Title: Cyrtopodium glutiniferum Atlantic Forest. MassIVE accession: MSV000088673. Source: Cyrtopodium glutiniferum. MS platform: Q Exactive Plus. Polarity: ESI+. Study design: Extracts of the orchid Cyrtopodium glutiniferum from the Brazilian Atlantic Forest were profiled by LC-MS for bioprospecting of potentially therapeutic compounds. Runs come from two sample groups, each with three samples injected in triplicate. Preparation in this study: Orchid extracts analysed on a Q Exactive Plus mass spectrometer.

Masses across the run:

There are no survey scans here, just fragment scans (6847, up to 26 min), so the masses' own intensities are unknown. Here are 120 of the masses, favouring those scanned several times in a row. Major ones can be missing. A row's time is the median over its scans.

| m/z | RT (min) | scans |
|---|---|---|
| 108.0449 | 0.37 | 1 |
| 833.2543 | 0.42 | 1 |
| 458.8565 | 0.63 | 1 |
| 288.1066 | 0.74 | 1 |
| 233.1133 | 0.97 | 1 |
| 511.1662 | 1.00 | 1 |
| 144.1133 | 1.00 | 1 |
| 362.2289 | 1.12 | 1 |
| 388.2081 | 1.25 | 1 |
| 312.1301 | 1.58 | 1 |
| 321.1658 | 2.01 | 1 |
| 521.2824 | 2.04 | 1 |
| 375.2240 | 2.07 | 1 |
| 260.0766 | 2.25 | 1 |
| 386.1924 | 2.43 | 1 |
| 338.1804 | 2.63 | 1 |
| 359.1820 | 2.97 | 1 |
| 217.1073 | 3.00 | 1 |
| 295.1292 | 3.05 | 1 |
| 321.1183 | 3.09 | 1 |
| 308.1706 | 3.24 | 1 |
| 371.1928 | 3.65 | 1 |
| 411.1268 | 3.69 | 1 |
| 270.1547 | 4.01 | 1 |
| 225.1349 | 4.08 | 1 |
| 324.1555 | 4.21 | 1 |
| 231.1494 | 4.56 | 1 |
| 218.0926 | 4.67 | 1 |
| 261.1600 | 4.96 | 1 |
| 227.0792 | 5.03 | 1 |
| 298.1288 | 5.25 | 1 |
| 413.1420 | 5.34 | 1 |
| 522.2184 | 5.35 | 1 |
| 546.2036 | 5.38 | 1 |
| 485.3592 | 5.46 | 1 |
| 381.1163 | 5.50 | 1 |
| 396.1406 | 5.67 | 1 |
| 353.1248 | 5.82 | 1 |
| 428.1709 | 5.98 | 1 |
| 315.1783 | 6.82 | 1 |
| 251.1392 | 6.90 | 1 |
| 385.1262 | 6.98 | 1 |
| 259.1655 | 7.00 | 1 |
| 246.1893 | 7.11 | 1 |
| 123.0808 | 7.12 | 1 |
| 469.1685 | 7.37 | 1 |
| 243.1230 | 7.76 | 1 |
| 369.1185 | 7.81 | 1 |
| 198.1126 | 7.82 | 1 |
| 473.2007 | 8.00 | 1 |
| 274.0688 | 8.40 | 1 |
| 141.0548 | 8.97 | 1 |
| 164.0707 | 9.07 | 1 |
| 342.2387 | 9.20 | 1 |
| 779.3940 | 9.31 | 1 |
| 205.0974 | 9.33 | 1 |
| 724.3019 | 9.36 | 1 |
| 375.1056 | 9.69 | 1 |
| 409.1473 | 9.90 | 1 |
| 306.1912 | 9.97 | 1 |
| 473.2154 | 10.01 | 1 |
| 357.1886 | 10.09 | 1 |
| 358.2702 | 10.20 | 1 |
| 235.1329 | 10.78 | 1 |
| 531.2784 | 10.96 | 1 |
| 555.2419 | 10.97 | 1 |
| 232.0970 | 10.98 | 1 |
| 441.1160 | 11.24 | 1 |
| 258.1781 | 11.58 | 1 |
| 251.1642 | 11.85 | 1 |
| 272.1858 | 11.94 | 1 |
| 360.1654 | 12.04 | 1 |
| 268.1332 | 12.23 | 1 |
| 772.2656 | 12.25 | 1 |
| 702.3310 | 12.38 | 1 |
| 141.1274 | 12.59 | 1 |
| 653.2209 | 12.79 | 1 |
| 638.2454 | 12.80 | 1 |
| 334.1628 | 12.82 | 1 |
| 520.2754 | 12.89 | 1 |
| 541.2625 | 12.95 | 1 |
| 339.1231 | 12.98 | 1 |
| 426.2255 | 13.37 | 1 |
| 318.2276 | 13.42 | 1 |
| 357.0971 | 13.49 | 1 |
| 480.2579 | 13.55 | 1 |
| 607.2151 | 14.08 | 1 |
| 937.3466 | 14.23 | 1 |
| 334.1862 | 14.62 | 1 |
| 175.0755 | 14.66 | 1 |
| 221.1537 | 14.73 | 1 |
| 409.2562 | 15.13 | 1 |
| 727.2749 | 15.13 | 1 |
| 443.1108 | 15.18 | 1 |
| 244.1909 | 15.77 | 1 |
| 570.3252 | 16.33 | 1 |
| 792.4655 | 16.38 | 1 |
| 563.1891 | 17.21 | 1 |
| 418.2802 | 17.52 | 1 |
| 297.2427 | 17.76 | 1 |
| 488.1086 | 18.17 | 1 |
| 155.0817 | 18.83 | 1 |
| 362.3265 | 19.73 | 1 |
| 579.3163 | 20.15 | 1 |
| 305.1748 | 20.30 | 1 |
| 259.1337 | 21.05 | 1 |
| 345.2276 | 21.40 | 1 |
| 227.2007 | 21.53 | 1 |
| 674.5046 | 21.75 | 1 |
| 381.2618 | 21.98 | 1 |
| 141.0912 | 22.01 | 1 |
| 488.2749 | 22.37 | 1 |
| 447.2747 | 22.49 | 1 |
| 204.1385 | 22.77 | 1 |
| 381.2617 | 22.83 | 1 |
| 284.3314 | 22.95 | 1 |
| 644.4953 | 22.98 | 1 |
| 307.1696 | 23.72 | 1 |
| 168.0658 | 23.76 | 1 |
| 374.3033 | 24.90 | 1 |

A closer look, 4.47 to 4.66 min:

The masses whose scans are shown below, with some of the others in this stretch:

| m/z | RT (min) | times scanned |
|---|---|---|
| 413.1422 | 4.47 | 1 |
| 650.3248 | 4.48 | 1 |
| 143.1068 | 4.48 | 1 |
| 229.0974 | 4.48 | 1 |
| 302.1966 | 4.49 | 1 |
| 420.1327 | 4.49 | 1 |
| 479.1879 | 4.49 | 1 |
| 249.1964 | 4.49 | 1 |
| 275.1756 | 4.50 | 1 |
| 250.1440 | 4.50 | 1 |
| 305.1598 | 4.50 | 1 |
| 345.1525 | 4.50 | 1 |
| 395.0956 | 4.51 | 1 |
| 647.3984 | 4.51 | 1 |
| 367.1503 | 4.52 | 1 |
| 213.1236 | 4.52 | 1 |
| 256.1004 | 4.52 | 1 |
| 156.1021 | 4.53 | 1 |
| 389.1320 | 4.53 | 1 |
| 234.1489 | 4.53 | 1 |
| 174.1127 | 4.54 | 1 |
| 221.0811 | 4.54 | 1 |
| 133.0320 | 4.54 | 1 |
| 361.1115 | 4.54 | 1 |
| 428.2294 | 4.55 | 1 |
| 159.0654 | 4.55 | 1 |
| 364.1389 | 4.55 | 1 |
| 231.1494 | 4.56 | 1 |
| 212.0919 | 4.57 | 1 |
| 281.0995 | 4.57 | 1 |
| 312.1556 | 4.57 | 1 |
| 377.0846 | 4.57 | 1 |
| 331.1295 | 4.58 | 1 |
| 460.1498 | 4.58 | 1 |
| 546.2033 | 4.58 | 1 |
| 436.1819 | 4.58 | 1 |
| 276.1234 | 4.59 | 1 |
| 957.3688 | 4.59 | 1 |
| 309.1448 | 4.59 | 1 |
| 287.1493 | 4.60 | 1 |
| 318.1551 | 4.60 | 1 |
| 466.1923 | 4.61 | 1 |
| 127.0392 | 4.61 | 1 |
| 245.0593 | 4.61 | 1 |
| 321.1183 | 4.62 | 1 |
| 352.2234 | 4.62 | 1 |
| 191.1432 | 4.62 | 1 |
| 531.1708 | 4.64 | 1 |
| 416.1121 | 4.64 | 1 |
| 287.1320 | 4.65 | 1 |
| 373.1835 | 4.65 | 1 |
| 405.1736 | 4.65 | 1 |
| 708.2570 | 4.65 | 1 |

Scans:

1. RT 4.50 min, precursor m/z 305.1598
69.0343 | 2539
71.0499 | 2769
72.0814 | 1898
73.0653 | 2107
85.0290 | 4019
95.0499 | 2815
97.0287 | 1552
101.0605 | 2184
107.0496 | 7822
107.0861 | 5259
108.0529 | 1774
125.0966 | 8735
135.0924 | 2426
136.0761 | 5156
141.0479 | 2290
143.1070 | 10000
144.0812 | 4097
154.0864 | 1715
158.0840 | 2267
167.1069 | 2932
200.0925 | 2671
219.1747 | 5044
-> Losses from the precursor: C6H10O5 to 143.1070, C6H12O6 to 125.0966. Fragments with one fitting formula: 144.0812 C10H10N+, 143.1070 C8H15O2+, 136.0761 C8H10NO+, 135.0924 C8H11N2+, 125.0966 C8H13O+, 107.0861 C8H11+, 101.0605 C5H9O2+, 97.0287 C5H5O2+, 95.0499 C6H7O+, 85.0290 C4H5O2+, 73.0653 C4H9O+, 72.0814 C4H10N+. Possible markers: 136.0761 (tyrosine immonium). No confident formula. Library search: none.

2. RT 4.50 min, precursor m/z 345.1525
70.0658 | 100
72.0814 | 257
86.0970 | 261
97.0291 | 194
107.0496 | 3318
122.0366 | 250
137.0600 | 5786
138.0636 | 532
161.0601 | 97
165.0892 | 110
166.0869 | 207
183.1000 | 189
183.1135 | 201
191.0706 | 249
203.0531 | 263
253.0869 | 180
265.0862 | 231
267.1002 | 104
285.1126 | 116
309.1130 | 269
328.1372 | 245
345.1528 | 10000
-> C14H26NaO8+; most likely C14H26O8 as [M+Na]+. No structure assigned.
Peak assignments:
345.1528: precursor
203.0531: C6H12NaO6+ (C8H14O2 lost)
191.0706: C11H11O3+
137.0600: C8H9O2+
107.0496: C7H7O+

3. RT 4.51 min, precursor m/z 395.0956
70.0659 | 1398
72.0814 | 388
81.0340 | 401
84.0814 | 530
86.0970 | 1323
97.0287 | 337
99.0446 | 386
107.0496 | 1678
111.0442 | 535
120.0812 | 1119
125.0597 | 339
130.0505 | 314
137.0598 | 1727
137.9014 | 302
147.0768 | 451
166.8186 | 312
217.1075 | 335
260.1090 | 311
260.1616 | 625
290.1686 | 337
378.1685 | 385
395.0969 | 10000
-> Fragments with one fitting formula: 147.0768 C5H11N2O3+, 130.0505 C5H8NO3+, 120.0812 C8H10N+, 111.0442 C6H7O2+, 107.0496 C7H7O+, 99.0446 C5H7O2+, 97.0287 C5H5O2+, 86.0970 C5H12N+, 84.0814 C5H10N+, 81.0340 C5H5O+, 72.0814 C4H10N+, 70.0659 C4H8N+. Possible markers: 120.0812 (phenylalanine immonium), 86.0970 (leucine or isoleucine immonium), 84.0814 (lysine or pipecolate immonium). No confident formula. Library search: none.

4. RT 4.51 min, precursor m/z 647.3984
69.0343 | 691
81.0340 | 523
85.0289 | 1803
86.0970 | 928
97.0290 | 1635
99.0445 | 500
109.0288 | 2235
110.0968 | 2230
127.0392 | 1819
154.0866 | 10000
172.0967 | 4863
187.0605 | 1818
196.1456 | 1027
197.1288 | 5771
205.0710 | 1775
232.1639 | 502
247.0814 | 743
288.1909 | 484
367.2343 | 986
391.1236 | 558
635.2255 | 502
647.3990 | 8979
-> Fragments with one fitting formula: 154.0866 C8H12NO2+, 127.0392 C6H7O3+, 110.0968 C7H12N+, 109.0288 C6H5O2+, 97.0290 C5H5O2+, 86.0970 C5H12N+, 85.0289 C4H5O2+, 81.0340 C5H5O+, 69.0343 C4H5O+. No confident formula. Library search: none.

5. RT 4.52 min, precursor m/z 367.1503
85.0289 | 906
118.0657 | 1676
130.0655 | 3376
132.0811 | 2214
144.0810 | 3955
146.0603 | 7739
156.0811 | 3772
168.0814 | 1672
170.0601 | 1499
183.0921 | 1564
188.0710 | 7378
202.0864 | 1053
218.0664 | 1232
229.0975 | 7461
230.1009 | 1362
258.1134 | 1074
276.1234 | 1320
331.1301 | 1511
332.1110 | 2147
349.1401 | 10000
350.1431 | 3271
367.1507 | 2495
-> [M+H]+ of C17H22N2O7; best candidate, uncertain: 1-beta-D-Glucopyranosyl-L-tryptophan, NC(Cc1cn(C2OC(CO)C(O)C(O)C2O)c2ccccc12)C(=O)O.
Peak assignments:
367.1507: precursor
349.1401: C17H21N2O6+ (H2O lost)
331.1301: C17H19N2O5+ (2 H2O lost)
276.1234: C15H18NO4+ (C2H5NO3 lost)
258.1134: C15H16NO3+ (C2H7NO4 lost)
229.0975: C13H13N2O2+ (C4H10O5 lost)
218.0664: C8H12NO6+ (C9H11NO lost)
202.0864: C12H12NO2+ (C5H11NO5 lost)
188.0710: C11H10NO2+ (C6H13NO5 lost)
183.0921: C12H11N2+ (C5H12O7 lost)
170.0601: C11H8NO+ (C6H15NO6 lost)
168.0814: C12H10N+ (C5H13NO7 lost)
156.0811: C11H10N+
146.0603: C9H8NO+
144.0810: C10H10N+
132.0811: C9H10N+
130.0655: C9H8N+
118.0657: C8H8N+
85.0289: C4H5O2+
Ranked candidates for C17H22N2O7 [M+H]+:
1-beta-D-Glucopyranosyl-L-tryptophan, NC(Cc1cn(C2OC(CO)C(O)C(O)C2O)c2ccccc12)C(=O)O, p=0.57
Tryptophan 2-C-mannoside, NC(Cc1c(C2OC(CO)C(O)C(O)C2O)[nH]c2ccccc12)C(=O)O, p=0.09
something else, p=0.34

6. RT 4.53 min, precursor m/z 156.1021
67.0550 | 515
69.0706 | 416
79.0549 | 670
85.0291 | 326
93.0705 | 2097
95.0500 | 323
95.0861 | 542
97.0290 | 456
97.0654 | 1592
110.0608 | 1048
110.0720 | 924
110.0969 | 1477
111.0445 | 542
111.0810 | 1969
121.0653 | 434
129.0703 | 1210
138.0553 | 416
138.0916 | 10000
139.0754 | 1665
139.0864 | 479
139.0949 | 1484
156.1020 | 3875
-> Ion formula C8H14NO2+; adduct and structure open. A better scan would help confirm this.
Peak assignments:
156.1020: precursor
139.0754: C8H11O2+ (NH3 lost)
138.0916: C8H12NO+ (H2O lost)
121.0653: C8H9O+ (H2O + NH3 lost)
111.0810: C7H11O+ (CH3NO lost)
111.0445: C6H7O2+ (C2H7N lost)
110.0969: C7H12N+ (CH2O2 lost)
110.0608: C6H8NO+ (C2H6O lost)
97.0654: C6H9O+ (C2H5NO lost)
97.0290: C5H5O2+ (C3H9N lost)
95.0861: C7H11+ (CH3NO2 lost)
93.0705: C7H9+ (CH5NO2 lost)
79.0549: C6H7+ (C2H7NO2 lost)
69.0706: C5H9+ (C3H5NO2 lost)
67.0550: C5H7+ (C3H7NO2 lost)

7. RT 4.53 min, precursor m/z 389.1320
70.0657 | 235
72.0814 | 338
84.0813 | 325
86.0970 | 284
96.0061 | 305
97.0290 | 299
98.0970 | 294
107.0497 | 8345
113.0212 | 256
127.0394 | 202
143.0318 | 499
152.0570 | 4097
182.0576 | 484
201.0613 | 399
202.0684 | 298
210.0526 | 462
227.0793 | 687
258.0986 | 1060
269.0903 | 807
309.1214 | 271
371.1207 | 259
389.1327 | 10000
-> Elutes with scan 5, and the two masses fit one molecule, C17H22N2O7, as [M+H]+ there and [M+Na]+ here. So this ion is probably C17H22N2NaO7+.
Peak assignments:
389.1327: precursor
269.0903: C13H14N2NaO3+ (C4H8O4 lost)
258.0986: C11H16NO6+ (C6H6NNaO lost)
227.0793: C11H12N2NaO2+ (C6H10O5 lost)
210.0526: C11H9NNaO2+ (C6H13NO5 lost)
182.0576: C10H9NNaO+
152.0570: C4H10NO5+
143.0318: C4H8NaO4+
107.0497: C7H7O+
72.0814: C4H10N+

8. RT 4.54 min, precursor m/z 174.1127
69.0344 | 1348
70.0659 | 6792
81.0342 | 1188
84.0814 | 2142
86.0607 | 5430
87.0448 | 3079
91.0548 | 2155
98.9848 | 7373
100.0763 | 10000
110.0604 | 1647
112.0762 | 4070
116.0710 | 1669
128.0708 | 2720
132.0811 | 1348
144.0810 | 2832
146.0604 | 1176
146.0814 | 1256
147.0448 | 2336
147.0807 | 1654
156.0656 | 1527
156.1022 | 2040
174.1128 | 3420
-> C8H16NO3+; most likely C8H15NO3 as [M+H]+. No structure assigned.
Peak assignments:
174.1128: precursor
156.1022: C8H14NO2+ (H2O lost)
146.0814: C6H12NO3+ (C2H4 lost)
128.0708: C6H10NO2+ (C2H6O lost)
116.0710: C5H10NO2+ (C3H6O lost)
112.0762: C6H10NO+ (C2H6O2 lost)
110.0604: C6H8NO+
100.0763: C5H10NO+ (C3H6O2 lost)
91.0548: C7H7+
87.0448: C4H7O2+ (C4H9NO lost)
86.0607: C4H8NO+ (C4H8O2 lost)
84.0814: C5H10N+ (C3H6O3 lost)
81.0342: C5H5O+
70.0659: C4H8N+ (C4H8O3 lost)
69.0344: C4H5O+ (C4H11NO2 lost)

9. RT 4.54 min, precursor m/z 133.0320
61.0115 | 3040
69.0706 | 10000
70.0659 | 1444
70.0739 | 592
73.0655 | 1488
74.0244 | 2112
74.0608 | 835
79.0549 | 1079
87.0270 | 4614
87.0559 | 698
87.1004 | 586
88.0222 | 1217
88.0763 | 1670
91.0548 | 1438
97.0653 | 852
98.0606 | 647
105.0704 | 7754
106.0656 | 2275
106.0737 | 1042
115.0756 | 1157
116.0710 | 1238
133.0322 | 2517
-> Losses from the precursor: CH2O2 to 87.0270. Fragments with one fitting formula: 87.0559 C3H7N2O+, 73.0655 C4H9O+, 69.0706 C5H9+. No confident formula. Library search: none.

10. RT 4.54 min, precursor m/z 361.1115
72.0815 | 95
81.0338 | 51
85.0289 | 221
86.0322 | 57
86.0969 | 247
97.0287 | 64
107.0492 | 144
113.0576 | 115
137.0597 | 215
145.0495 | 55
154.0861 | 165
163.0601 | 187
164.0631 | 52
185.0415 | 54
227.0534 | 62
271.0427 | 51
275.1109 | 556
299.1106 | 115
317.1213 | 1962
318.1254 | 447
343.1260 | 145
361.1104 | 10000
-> Losses from the precursor: C3H2O3 to 275.1109. Fragments with one fitting formula: 107.0492 C7H7O+, 86.0969 C5H12N+, 85.0289 C4H5O2+. No confident formula. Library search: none.

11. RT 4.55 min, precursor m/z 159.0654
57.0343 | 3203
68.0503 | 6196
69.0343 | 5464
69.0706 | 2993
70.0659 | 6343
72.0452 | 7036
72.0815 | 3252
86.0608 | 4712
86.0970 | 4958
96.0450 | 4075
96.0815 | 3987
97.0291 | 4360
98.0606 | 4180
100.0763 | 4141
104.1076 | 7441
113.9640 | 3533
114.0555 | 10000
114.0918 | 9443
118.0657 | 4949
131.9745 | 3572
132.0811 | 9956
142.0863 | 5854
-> Fragments with one fitting formula: 114.0555 C5H8NO2+, 98.0606 C5H8NO+, 97.0291 C5H5O2+, 96.0815 C6H10N+, 96.0450 C5H6NO+, 86.0608 C4H8NO+, 69.0706 C5H9+. No confident formula. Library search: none.

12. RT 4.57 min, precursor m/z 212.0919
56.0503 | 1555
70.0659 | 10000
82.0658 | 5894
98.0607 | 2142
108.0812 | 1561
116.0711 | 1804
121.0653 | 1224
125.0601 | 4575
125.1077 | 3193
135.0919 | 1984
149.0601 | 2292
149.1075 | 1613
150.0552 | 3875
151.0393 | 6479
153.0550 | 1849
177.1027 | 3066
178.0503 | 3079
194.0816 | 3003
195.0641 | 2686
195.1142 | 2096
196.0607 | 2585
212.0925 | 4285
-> C10H14NO4+; most likely C10H13NO4 as [M+H]+. No structure assigned.
Peak assignments:
212.0925: precursor
196.0607: C9H10NO4+ (CH4 lost)
194.0816: C10H12NO3+ (H2O lost)
178.0503: C9H8NO3+
153.0550: C8H9O3+ (C2H5NO lost)
151.0393: C8H7O3+ (C2H7NO lost)
150.0552: C8H8NO2+ (C2H6O2 lost)
149.0601: C9H9O2+ (CH5NO2 lost)
125.0601: C7H9O2+ (C3H5NO2 lost)
121.0653: C8H9O+ (C2H5NO3 lost)
116.0711: C5H10NO2+ (C5H4O2 lost)
108.0812: C7H10N+ (C3H4O4 lost)
98.0607: C5H8NO+ (C5H6O3 lost)
82.0658: C5H8N+ (C5H6O4 lost)
70.0659: C4H8N+ (C6H6O4 lost)
56.0503: C3H6N+ (C7H8O4 lost)
Ranked candidates for C10H13NO4 [M+H]+:
methyldopa, CC(N)(Cc1ccc(O)c(O)c1)C(=O)O, p=0.07
5-hydroxy-3-methyl-tyrosine, Cc1cc(CC(N)C(=O)O)cc(O)c1O, p=0.03
something else, p=0.90

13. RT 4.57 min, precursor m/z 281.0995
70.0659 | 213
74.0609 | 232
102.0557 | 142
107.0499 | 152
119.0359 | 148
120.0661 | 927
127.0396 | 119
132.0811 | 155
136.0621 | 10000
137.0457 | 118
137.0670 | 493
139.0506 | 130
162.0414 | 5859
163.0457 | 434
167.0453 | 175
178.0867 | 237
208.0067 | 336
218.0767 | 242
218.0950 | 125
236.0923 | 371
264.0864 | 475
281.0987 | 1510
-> C10H13N6O4+; most likely C10H12N6O4 as [M+H]+. No structure assigned.
Peak assignments:
281.0987: precursor
162.0414: C6H4N5O+ (C4H9NO3 lost)
136.0621: C5H6N5+ (C5H7NO4 lost)
120.0661: C4H10NO3+ (C6H3N5O lost)
Ranked candidates for C10H12N6O4 [M+H]+:
3-hydroxy-2-(7H-purin-6-ylcarbamoylamino)butanoic acid, CC(O)C(NC(=O)Nc1ncnc2nc[nH]c12)C(=O)O, p=0.61
something else, p=0.39

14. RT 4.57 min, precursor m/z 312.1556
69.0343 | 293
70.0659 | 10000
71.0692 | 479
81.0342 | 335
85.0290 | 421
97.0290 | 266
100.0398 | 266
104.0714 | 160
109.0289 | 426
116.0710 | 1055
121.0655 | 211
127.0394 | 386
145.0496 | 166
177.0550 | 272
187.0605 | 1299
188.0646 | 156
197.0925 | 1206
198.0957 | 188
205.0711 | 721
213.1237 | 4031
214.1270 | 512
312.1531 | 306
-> C14H22N3O5+; most likely C14H21N3O5 as [M+H]+. No structure assigned.
Peak assignments:
312.1531: precursor
213.1237: C10H17N2O3+ (C4H5NO2 lost)
197.0925: C9H13N2O3+ (C5H9NO2 lost)
187.0605: C8H11O5+ (C6H11N3 lost)
116.0710: C5H10NO2+ (C9H12N2O3 lost)
109.0289: C6H5O2+
85.0290: C4H5O2+
70.0659: C4H8N+
Ranked candidates for C14H21N3O5 [M+H]+:
CC(=O)NCC(=O)N1CCCC1C(=O)N1CCCC1C(=O)O (in silico), p=0.20
something else, p=0.80

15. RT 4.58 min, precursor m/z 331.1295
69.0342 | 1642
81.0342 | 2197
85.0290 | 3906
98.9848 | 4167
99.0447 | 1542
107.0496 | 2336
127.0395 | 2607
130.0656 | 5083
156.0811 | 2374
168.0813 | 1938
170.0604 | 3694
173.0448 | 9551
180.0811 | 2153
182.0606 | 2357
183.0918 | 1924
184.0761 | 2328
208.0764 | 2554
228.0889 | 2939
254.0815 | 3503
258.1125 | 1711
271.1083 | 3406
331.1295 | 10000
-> Appears at about the same time as scan 5, and together they fit one molecule, C17H22N2O7, as [M+H]+ there and [M+H-2H2O]+ here. Without that clue: Losses from the precursor: C2H4O2 to 271.1083. Fragments with one fitting formula: 156.0811 C11H10N+, 130.0656 C9H8N+, 127.0395 C6H7O3+, 107.0496 C7H7O+, 99.0447 C5H7O2+, 85.0290 C4H5O2+, 81.0342 C5H5O+, 69.0342 C4H5O+. Possible markers: 130.0656 (indole methylene). No confident formula. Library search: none.

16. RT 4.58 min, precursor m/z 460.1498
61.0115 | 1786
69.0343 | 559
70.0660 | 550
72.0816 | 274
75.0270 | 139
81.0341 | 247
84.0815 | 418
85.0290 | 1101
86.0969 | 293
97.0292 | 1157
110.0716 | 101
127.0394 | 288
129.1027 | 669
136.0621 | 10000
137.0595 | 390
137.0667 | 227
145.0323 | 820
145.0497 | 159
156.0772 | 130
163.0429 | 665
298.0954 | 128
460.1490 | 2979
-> Ion formula C17H26N5O8S+; adduct and structure open.
Peak assignments:
460.1490: precursor
163.0429: C6H11O3S+
145.0323: C6H9O2S+
136.0621: C5H6N5+
129.1027: C6H13N2O+
97.0292: C5H5O2+
85.0290: C4H5O2+
84.0815: C5H10N+
70.0660: C4H8N+
69.0343: C4H5O+
61.0115: C2H5S+

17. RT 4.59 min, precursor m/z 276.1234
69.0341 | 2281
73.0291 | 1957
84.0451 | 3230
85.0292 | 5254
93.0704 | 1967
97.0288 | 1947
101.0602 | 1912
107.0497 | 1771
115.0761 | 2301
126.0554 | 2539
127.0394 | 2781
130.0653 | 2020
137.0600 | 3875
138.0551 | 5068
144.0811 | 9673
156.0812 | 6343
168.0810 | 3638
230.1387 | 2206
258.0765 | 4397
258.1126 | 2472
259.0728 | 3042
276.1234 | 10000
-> Ion formula C15H18NO4+; adduct and structure open.
Peak assignments:
276.1234: precursor
258.1126: C15H16NO3+ (H2O lost)
168.0810: C12H10N+ (C3H8O4 lost)
156.0812: C11H10N+ (C4H8O4 lost)
144.0811: C10H10N+ (C5H8O4 lost)
138.0551: C7H8NO2+ (C8H10O2 lost)
137.0600: C8H9O2+ (C7H9NO2 lost)
130.0653: C9H8N+ (C6H10O4 lost)
127.0394: C6H7O3+ (C9H11NO lost)
126.0554: C6H8NO2+ (C9H10O2 lost)
115.0761: C6H11O2+ (C9H7NO2 lost)
107.0497: C7H7O+ (C8H11NO3 lost)
101.0602: C5H9O2+ (C10H9NO2 lost)
97.0288: C5H5O2+ (C10H13NO2 lost)
93.0704: C7H9+ (C8H9NO4 lost)
85.0292: C4H5O2+ (C11H13NO2 lost)
84.0451: C4H6NO+ (C11H12O3 lost)
73.0291: C3H5O2+
69.0341: C4H5O+

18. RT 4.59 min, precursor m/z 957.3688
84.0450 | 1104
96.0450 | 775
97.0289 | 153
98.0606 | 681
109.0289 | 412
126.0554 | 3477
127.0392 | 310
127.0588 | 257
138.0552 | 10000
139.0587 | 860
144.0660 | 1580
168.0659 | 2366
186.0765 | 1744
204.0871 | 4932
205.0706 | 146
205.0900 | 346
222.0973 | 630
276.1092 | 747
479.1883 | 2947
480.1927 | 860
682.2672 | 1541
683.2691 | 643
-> Ion formula C38H61N4O24+; adduct and structure open. Class: Organooxygen compounds.
Peak assignments:
276.1092: C11H18NO7+
222.0973: C8H16NO6+
204.0871: C8H14NO5+
186.0765: C8H12NO4+
168.0659: C8H10NO3+
144.0660: C6H10NO3+
138.0552: C7H8NO2+
126.0554: C6H8NO2+
109.0289: C6H5O2+
98.0606: C5H8NO+
96.0450: C5H6NO+
84.0450: C4H6NO+
Ranked candidates:
CC(=O)NC1C(OC2C(CO)OC(OC3C(CO)OC(OC4C5COC(O5)C(NC(C)=O)C4OC(C)C(=O)O)C(NC(C)=O)C3O)C(NC(C)=O)C2OC(C)C(=O)O)OC(CO)C(O)C1O as [M+H]+, p=0.27
opyranose, CC(=O)NC1C(OC2C(CO)OC(OC3C(CO)OC(OC4C(CO)OC(O)C(NC(C)=O)C4OC(C)C(=O)O)C(NC(C)=O)C3O)C(NC(C)=O)C2OC(C)C(=O)O)OC(CO)C(O)C1O as [M+H-H2O]+, p=0.11
CC(=O)NC1C(O)OC(CO)C(OC2OC(CO)C(OC3OC(CO)C(OC4OC(CO)C(O)C(OC(C)C(=O)O)C4NC(C)=O)C(O)C3NC(C)=O)C(OC(C)C(=O)O)C2NC(C)=O)C1O as [M+H-H2O]+, p=0.08
something else, p=0.54

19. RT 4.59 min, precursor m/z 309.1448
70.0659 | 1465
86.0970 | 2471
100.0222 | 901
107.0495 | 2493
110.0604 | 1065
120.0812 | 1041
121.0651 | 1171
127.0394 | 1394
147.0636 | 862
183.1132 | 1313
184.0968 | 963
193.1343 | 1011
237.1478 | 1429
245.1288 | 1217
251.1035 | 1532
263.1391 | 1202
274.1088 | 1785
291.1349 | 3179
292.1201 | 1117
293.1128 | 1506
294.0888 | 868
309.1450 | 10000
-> C15H21N2O5+; most likely C15H20N2O5 as [M+H]+. No structure assigned.
Peak assignments:
309.1450: precursor
292.1201: C15H18NO5+ (NH3 lost)
291.1349: C15H19N2O4+ (H2O lost)
274.1088: C15H16NO4+ (H2O + NH3 lost)
251.1035: C12H15N2O4+ (C3H6O lost)
245.1288: C14H17N2O2+ (CH2O2 + H2O lost)
193.1343: C11H17N2O+ (C4H4O4 lost)
184.0968: C9H14NO3+ (C6H7NO2 lost)
183.1132: C9H15N2O2+ (C6H6O3 lost)
127.0394: C6H7O3+ (C9H14N2O2 lost)
121.0651: C8H9O+ (C7H12N2O4 lost)
120.0812: C8H10N+ (C7H11NO5 lost)
110.0604: C6H8NO+ (C9H13NO4 lost)
107.0495: C7H7O+
86.0970: C5H12N+
70.0659: C4H8N+

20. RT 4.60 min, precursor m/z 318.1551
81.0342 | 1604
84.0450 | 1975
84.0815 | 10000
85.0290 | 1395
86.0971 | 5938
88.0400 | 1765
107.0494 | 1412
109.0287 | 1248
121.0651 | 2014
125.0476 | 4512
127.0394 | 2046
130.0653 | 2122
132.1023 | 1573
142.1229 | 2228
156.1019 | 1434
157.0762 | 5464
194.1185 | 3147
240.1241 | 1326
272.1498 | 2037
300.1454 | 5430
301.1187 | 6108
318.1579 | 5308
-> Ion formula C14H24NO7+; adduct and structure open.
Peak assignments:
318.1579: precursor
300.1454: C14H22NO6+ (H2O lost)
272.1498: C13H22NO5+ (CH2O2 lost)
240.1241: C12H18NO4+ (C2H6O3 lost)
194.1185: C11H16NO2+ (C3H8O5 lost)
156.1019: C8H14NO2+ (C6H10O5 lost)
142.1229: C8H16NO+ (C6H8O6 lost)
132.1023: C6H14NO2+ (C8H10O5 lost)
130.0653: C9H8N+
127.0394: C6H7O3+ (C8H17NO4 lost)
125.0476: C6H7NO2+•
121.0651: C8H9O+ (C6H15NO6 lost)
109.0287: C6H5O2+
107.0494: C7H7O+
88.0400: C3H6NO2+
86.0971: C5H12N+
85.0290: C4H5O2+
84.0815: C5H10N+
84.0450: C4H6NO+
81.0342: C5H5O+

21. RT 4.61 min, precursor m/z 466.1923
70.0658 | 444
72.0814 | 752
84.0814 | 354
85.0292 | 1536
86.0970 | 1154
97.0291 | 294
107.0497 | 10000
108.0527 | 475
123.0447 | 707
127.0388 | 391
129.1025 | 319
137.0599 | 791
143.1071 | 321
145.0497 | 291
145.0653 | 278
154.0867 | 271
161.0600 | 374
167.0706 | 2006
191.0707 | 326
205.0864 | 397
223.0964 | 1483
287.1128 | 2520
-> C19H32NO12+; most likely C19H28O12 as [M+NH4]+. No structure assigned.
Peak assignments:
287.1128: C13H19O7+ (C6H13NO5 lost)
167.0706: C9H11O3+
137.0599: C8H9O2+
123.0447: C7H7O2+
107.0497: C7H7O+
85.0292: C4H5O2+

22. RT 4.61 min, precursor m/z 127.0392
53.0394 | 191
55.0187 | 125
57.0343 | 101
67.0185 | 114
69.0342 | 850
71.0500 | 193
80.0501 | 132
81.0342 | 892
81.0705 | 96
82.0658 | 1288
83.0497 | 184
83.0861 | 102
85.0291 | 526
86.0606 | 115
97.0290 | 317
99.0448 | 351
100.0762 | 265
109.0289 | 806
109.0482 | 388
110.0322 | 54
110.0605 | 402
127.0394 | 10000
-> Ion formula C6H7O3+; adduct and structure open. Possibly formed in the source.
Peak assignments:
127.0394: precursor
109.0289: C6H5O2+ (H2O lost)
99.0448: C5H7O2+ (CO lost)
97.0290: C5H5O2+ (CH2O lost)
85.0291: C4H5O2+ (C2H2O lost)
83.0497: C5H7O+ (CO2 lost)
81.0342: C5H5O+ (CH2O2 lost)
71.0500: C4H7O+ (C2O2 lost)
69.0342: C4H5O+ (C2H2O2 lost)
67.0185: C4H3O+ (C2H4O2 lost)
57.0343: C3H5O+ (C3H2O2 lost)
55.0187: C3H3O+ (C3H4O2 lost)
53.0394: C4H5+ (C2H2O3 lost)

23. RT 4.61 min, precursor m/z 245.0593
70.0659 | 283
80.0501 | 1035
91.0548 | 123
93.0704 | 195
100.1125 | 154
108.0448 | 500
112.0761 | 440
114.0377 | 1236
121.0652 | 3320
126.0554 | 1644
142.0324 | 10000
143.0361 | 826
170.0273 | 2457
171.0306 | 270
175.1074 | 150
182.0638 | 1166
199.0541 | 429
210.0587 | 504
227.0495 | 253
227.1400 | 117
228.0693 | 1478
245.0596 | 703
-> C9H13N2O4S+; most likely C9H12N2O4S as [M+H]+. No structure assigned.
Peak assignments:
245.0596: precursor
199.0541: C8H11N2O2S+ (CH2O2 lost)
170.0273: C7H8NO2S+ (C2H5NO2 lost)
142.0324: C6H8NOS+ (C3H5NO3 lost)
126.0554: C6H8NO2+ (C3H5NO2S lost)
121.0652: C8H9O+ (CH4N2O3S lost)
114.0377: C5H8NS+ (C4H5NO4 lost)
112.0761: C6H10NO+ (C3H3NO3S lost)
108.0448: C6H6NO+ (C3H7NO3S lost)
80.0501: C5H6N+ (C4H7NO4S lost)
Ranked candidates for C9H12N2O4S [M+H]+:
O=C(O)CNC(=O)C1CSC2CCC(=O)N21 (in silico), p=0.10
O=C(O)CNC(=O)C12CCC(=O)N1CCS2 (in silico), p=0.05
something else, p=0.85

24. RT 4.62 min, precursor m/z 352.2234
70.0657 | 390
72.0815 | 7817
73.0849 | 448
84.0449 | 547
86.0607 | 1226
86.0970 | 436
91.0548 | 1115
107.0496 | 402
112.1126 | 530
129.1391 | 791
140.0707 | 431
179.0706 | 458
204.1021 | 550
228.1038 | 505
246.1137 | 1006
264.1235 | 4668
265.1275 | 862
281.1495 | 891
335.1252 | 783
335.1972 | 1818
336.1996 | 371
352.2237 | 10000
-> C18H30N3O4+; most likely C18H29N3O4 as [M+H]+. No structure assigned.
Peak assignments:
352.2237: precursor
335.1972: C18H27N2O4+ (NH3 lost)
264.1235: C14H18NO4+ (C4H12N2 lost)
204.1021: C12H14NO2+ (C6H16N2O2 lost)
179.0706: C10H11O3+ (C8H19N3O lost)
140.0707: C7H10NO2+
129.1391: C7H17N2+
112.1126: C7H14N+
107.0496: C7H7O+
91.0548: C7H7+
86.0970: C5H12N+
86.0607: C4H8NO+
84.0449: C4H6NO+
72.0815: C4H10N+
70.0657: C4H8N+

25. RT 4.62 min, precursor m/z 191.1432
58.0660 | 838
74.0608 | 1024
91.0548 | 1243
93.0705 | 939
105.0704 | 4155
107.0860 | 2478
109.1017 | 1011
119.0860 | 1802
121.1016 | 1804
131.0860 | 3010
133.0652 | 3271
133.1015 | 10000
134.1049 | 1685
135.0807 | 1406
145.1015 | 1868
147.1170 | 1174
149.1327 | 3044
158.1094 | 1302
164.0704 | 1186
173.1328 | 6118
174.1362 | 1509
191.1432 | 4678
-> Ion formula C13H19O+; adduct and structure open.
Peak assignments:
191.1432: precursor
173.1328: C13H17+ (H2O lost)
158.1094: C12H14+•
149.1327: C11H17+ (C2H2O lost)
147.1170: C11H15+ (C2H4O lost)
145.1015: C11H13+ (C2H6O lost)
135.0807: C9H11O+ (C4H8 lost)
133.1015: C10H13+ (C3H6O lost)
133.0652: C9H9O+ (C4H10 lost)
131.0860: C10H11+ (C3H8O lost)
121.1016: C9H13+ (C4H6O lost)
119.0860: C9H11+ (C4H8O lost)
109.1017: C8H13+ (C5H6O lost)
107.0860: C8H11+ (C5H8O lost)
105.0704: C8H9+ (C5H10O lost)
93.0705: C7H9+ (C6H10O lost)
91.0548: C7H7+ (C6H12O lost)
Ranked candidates for C13H18O [M+H]+:
4-(2,6,6-trimethylcyclohex-2-en-1-ylidene)but-3-en-2-one, CC(=O)C=C=C1C(C)=CCCC1(C)C, p=0.10
4-(2,4,4-trimethylcyclohexa-1,5-dien-1-yl)but-3-en-2-one, CC(=O)C=CC1=C(C)CC(C)(C)C=C1, p=0.04
something else, p=0.86

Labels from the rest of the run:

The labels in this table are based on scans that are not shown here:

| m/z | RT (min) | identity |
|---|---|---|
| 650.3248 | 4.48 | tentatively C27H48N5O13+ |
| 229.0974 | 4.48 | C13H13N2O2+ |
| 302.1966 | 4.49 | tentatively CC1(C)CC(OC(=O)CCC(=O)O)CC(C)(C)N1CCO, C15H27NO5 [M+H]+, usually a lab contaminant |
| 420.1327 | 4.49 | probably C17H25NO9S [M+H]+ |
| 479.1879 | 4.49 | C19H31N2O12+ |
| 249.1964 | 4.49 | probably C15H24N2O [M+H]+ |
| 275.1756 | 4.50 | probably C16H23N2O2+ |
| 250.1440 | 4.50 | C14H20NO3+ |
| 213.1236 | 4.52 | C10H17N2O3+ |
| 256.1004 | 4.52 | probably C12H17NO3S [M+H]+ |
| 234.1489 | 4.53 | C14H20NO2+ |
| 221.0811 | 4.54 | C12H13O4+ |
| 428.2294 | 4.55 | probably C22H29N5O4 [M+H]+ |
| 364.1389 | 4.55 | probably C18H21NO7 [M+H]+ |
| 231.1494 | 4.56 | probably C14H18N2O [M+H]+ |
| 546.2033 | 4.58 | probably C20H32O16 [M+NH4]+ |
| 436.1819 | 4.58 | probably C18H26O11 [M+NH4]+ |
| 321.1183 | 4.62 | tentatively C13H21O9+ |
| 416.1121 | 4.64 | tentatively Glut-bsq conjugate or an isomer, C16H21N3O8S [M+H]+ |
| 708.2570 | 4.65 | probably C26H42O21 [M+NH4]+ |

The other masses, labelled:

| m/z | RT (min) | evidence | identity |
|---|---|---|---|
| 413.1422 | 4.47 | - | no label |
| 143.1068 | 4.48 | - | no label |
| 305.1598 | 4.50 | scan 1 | no label |
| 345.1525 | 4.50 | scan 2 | probably C14H26O8 [M+Na]+ |
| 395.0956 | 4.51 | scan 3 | no label |
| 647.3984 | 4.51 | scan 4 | no label |
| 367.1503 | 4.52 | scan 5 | tentatively 1-beta-D-Glucopyranosyl-L-tryptophan, C17H22N2O7 [M+H]+ |
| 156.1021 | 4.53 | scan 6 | probably C8H14NO2+ |
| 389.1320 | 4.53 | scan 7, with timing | probably [M+Na]+ of the molecule that gives 367.1503 (tentatively 1-beta-D-Glucopyranosyl-L-tryptophan) |
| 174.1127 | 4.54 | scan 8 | probably C8H15NO3 [M+H]+ |
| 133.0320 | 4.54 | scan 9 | no label |
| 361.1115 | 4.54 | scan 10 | no label |
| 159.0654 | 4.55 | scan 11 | no label |
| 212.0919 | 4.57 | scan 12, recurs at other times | probably C10H13NO4 [M+H]+ (perhaps background, or a peak's tail) |
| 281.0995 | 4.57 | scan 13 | probably C10H12N6O4 [M+H]+ |
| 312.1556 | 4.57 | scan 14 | probably C14H21N3O5 [M+H]+ |
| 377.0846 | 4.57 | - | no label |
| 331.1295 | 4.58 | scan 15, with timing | probably [M+H-2H2O]+ of the molecule that gives 367.1503 (tentatively 1-beta-D-Glucopyranosyl-L-tryptophan) |
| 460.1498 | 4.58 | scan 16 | C17H26N5O8S+ |
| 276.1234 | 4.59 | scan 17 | C15H18NO4+ |
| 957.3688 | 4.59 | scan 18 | C38H61N4O24+ |
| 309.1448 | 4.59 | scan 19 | probably C15H20N2O5 [M+H]+ |
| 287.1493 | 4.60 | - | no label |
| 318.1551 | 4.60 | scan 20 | C14H24NO7+ |
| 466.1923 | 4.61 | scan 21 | probably C19H28O12 [M+NH4]+ |
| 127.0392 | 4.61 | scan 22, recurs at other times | C6H7O3+ (perhaps background, or a peak's tail) |
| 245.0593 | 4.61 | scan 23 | probably C9H12N2O4S [M+H]+ |
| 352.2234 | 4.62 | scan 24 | probably C18H29N3O4 [M+H]+ |
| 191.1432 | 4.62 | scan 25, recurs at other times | C13H19O+ (perhaps background, or a peak's tail) |
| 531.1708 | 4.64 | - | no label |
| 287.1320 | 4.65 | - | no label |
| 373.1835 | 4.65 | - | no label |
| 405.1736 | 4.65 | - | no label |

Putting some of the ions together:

- At 4.52 min, 3 masses probably come from one molecule, tentatively 1-beta-D-Glucopyranosyl-L-tryptophan (C17H22N2O7): 367.1503 [M+H]+, 389.1320 [M+Na]+ and 331.1295 [M+H-2H2O]+.